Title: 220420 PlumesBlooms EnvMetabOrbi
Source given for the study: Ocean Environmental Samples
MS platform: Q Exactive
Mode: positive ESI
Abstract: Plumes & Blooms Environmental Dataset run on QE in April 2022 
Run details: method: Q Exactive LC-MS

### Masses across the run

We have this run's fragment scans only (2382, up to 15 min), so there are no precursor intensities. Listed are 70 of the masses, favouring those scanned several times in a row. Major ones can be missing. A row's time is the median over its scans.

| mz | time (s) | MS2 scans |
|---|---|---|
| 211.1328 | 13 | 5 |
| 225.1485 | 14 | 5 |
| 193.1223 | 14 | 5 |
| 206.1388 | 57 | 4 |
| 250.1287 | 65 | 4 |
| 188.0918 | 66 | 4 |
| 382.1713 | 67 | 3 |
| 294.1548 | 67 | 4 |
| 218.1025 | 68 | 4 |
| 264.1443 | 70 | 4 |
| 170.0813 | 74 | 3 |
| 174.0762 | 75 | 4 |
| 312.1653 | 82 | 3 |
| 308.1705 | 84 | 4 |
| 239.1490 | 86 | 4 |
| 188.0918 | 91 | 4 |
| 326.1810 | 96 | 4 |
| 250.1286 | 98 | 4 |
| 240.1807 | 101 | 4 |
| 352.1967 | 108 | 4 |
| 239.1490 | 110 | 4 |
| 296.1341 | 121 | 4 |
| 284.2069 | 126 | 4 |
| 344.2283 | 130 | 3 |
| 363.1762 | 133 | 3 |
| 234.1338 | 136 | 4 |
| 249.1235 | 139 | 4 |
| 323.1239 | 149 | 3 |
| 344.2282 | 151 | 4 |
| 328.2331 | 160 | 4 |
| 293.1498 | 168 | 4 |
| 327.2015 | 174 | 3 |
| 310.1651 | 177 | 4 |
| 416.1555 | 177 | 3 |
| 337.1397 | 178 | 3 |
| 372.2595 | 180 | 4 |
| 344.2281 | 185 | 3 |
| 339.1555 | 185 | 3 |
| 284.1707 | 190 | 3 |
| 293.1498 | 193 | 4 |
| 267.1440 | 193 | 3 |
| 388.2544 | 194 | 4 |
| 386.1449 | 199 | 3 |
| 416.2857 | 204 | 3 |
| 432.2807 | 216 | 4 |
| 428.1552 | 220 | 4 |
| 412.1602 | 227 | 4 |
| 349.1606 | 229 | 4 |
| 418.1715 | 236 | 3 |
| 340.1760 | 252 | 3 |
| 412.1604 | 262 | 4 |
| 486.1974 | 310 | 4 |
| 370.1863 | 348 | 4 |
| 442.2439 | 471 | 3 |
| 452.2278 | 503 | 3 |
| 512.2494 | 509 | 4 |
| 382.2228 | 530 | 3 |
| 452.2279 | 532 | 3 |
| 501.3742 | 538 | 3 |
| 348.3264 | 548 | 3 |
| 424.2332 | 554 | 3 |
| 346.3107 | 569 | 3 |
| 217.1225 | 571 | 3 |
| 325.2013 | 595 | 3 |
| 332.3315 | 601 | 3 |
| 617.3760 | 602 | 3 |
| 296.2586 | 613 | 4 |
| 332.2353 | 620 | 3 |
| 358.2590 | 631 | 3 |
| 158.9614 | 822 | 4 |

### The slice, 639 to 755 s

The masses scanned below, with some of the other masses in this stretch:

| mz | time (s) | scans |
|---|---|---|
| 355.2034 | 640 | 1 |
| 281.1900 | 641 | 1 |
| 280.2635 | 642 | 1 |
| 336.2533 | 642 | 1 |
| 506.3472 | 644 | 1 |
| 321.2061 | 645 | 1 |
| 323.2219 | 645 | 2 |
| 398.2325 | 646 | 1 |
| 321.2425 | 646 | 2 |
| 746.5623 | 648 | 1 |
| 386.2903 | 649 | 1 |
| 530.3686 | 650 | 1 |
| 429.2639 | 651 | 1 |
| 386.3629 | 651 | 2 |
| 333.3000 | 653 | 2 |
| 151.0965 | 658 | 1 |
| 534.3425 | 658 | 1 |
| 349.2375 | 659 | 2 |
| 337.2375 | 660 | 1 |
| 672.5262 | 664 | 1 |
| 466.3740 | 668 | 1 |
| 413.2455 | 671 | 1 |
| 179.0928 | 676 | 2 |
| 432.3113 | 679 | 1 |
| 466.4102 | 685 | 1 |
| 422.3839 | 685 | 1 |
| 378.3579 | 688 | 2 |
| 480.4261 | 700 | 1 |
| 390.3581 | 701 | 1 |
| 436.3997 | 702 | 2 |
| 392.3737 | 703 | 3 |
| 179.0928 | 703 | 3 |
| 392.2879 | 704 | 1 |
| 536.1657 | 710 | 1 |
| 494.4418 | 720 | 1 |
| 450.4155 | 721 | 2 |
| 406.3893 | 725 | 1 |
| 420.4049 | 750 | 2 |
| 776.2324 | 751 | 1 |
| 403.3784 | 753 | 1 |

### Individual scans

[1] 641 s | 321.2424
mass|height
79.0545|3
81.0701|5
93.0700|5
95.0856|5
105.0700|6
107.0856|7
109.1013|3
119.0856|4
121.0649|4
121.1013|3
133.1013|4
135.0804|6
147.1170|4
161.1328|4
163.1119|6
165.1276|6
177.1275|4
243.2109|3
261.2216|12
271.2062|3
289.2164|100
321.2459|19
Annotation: Ion formula C20H33O3+; adduct and structure open. Estimated probability 1.00.

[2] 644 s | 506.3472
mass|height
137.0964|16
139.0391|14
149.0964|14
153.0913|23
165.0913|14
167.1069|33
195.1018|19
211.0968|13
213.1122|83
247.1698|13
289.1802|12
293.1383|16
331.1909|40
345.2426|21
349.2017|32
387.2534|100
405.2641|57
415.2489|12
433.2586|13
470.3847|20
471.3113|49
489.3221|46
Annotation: Likely formula C29H44O6 ([M+NH4]+, ion C29H48NO6+). Estimated probability 0.98.

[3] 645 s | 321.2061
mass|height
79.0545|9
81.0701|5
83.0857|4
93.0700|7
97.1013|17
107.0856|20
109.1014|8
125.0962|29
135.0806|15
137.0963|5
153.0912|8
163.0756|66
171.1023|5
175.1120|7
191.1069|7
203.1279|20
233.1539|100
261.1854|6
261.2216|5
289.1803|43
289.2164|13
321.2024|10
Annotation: Fragment formulas: 289.1803 C18H25O3+, 233.1539 C15H21O2+, 203.1279 C10H19O4+, 163.0756 C10H11O2+, 125.0962 C8H13O+, 107.0856 C8H11+. Likely formula C19H28O4 ([M+H]+, ion C19H29O4+). Estimated probability 0.97.

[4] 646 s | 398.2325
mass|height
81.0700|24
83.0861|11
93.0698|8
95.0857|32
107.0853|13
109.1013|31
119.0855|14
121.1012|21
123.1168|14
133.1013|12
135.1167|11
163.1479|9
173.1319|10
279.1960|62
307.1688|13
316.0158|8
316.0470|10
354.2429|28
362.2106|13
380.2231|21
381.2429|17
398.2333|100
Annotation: Assigned ions: 279.1960 C17H27O3+, 109.1013 C8H13+, 95.0857 C7H11+. Ion formula C24H32NO4+; adduct and structure open. Estimated probability 0.99.

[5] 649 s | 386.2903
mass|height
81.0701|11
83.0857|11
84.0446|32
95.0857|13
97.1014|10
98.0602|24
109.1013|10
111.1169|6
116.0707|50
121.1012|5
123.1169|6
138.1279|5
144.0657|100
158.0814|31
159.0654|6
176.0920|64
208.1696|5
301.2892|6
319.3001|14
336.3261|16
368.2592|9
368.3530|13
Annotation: Assigned ions: 176.0920 C7H14NO4+, 158.0814 C7H12NO3+, 144.0657 C6H10NO3+, 116.0707 C5H10NO2+, 98.0602 C5H8NO+, 84.0446 C4H6NO+. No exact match. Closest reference: aminoadipic-acid-C14:0, CCCCCCCCCCCCCC(=O)NC(CCCC(=O)O)C(=O)O ([M+H]+ 372.2744), shifted by +14.0157 (+CH2). Ion C21H40NO5+, neutral C21H39NO5. Most simply one more CH2 (methylated form or homolog), position undetermined. The formula is firmer than the structure.

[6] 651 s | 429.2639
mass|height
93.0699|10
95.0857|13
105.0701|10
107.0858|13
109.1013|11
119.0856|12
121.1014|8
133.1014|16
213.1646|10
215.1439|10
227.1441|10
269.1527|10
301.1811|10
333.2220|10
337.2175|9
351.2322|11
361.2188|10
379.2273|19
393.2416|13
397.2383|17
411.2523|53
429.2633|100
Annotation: Ion formula C26H37O5+; adduct and structure open. Estimated probability 0.99.

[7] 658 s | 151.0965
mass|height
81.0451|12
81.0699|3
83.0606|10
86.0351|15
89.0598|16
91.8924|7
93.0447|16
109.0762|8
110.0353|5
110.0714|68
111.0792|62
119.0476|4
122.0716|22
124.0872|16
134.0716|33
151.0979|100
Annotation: Assigned ions: 134.0716 C7H8N3+, 124.0872 C6H10N3+, 122.0716 C6H8N3+, 110.0714 C5H8N3+. Ion formula C7H11N4+; adduct and structure open. Estimated probability 0.91.

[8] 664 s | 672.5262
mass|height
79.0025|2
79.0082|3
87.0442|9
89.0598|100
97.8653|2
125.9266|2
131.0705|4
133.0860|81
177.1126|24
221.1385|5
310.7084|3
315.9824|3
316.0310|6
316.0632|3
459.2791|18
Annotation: Likely formula C34H70O11 ([M+NH4]+, ion C34H74NO11+). Estimated probability 0.92. Likely class: Organooxygen compounds.
Structure candidates for C34H70O11 [M+NH4]+, most likely first: CCCCCCCCCCCCCCOCCOCCOCCOCCOCCOCCOCCOCCOCCOCCO, p=0.28; CCCCCCCCCCCCC(C)OCCOCCOCCOCCOCCOCCOCCOCCOCCOCCO (in silico), p=0.05; none of these, p=0.67

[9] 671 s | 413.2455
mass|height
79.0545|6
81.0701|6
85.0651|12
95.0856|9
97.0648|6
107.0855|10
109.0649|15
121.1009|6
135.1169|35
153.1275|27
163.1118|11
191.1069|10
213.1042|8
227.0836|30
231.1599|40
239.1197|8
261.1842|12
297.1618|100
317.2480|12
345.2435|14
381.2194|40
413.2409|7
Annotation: Losses from the precursor: CH4O to 381.2194. Best ion formula, uncertain: C24H38KO3+. This ion alone may not settle the call. Estimated probability 0.52.

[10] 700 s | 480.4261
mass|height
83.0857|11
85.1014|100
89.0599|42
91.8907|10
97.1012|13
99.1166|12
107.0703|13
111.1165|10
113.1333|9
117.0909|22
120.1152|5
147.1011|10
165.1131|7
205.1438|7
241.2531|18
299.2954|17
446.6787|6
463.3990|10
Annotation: Assigned product ions: 117.0909 C6H13O2+, 85.1014 C6H13+. Likely formula C26H54O6 ([M+NH4]+, ion C26H58NO6+). Estimated probability 0.99. Likely class: Organooxygen compounds.
Structure candidates for C26H54O6 [M+NH4]+, most likely first: CCCCCCCCCCCCCOCC(C)OCC(C)OCC(C)OCCOCCO, p=0.47; none of these, p=0.53

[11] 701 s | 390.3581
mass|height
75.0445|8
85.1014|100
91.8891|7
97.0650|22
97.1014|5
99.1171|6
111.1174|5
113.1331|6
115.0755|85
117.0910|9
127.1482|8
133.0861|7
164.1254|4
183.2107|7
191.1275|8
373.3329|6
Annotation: Fragments: 115.0755 C6H11O2+, 97.0650 C6H9O+, 85.1014 C6H13+. Likely formula C22H44O4 ([M+NH4]+, ion C22H48NO4+). Estimated probability 0.98.

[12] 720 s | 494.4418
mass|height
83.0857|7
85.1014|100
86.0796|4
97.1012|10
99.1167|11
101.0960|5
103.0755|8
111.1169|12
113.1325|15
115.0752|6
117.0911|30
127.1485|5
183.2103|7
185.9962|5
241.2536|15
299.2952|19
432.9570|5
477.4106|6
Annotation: Likely formula C27H56O6 ([M+NH4]+, ion C27H60NO6+). Estimated probability 0.98. Likely class: Organooxygen compounds.

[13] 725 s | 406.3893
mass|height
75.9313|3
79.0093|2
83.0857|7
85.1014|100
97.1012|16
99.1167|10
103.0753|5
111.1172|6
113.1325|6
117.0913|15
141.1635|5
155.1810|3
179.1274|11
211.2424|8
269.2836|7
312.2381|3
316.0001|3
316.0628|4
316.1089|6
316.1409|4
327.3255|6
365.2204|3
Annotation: Fragments: 97.1012 C7H13+, 85.1014 C6H13+. Likely formula C23H48O4 ([M+NH4]+, ion C23H52NO4+). Estimated probability 0.97.

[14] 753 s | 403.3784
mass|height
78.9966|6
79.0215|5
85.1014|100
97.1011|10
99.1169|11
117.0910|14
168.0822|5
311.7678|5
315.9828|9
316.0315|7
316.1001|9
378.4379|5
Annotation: Ion formula C24H51O4+; adduct and structure open. This ion alone may not settle the call. Estimated probability 0.95.

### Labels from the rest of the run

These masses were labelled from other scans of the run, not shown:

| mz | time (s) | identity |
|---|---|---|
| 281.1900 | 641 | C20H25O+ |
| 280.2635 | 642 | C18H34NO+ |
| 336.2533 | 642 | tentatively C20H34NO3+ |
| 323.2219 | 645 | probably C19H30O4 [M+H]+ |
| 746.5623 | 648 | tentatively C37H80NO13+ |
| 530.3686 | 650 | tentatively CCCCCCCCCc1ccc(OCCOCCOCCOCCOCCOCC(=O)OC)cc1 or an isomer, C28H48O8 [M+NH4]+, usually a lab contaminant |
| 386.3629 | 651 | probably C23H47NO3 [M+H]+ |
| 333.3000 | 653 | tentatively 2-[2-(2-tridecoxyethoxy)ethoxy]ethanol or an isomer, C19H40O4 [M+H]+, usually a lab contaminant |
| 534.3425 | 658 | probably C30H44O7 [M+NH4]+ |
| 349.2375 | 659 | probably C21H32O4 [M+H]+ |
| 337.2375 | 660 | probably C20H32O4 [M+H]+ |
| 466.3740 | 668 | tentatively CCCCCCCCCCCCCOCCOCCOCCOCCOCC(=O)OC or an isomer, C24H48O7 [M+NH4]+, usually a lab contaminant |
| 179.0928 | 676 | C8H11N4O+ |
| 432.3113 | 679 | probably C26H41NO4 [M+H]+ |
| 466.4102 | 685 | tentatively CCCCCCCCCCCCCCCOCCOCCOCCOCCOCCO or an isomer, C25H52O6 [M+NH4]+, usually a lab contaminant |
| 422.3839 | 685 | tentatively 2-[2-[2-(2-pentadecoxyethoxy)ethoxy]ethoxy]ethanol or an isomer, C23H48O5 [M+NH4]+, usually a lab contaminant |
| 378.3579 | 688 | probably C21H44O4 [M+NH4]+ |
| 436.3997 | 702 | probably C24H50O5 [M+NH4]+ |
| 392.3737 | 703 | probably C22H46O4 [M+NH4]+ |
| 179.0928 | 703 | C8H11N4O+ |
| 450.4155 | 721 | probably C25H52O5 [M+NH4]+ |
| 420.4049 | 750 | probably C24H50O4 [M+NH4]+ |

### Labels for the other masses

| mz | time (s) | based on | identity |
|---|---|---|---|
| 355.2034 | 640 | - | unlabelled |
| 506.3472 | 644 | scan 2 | probably C29H44O6 [M+NH4]+ |
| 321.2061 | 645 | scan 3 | probably C19H28O4 [M+H]+ |
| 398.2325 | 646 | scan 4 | C24H32NO4+ |
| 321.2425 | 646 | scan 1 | C20H33O3+ |
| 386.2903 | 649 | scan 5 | probably C21H39NO5 [M+H]+ |
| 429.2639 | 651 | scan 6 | C26H37O5+ |
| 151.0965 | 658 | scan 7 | C7H11N4+ |
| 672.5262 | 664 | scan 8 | probably C34H70O11 [M+NH4]+ |
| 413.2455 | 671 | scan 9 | tentatively C24H38KO3+ |
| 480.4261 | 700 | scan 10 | probably C26H54O6 [M+NH4]+ |
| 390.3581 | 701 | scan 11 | probably C22H44O4 [M+NH4]+ |
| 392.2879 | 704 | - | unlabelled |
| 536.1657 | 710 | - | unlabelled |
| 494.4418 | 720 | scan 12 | probably C27H56O6 [M+NH4]+ |
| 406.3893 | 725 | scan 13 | probably C23H48O4 [M+NH4]+ |
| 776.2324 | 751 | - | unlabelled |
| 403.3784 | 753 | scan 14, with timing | probably [M+H]+ of the molecule that gives 420.4049 (C24H50O4) |

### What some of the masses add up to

- At 750 s, 2 masses probably come from one molecule, C24H50O4: 420.4049 [M+NH4]+ and 403.3784 [M+H]+.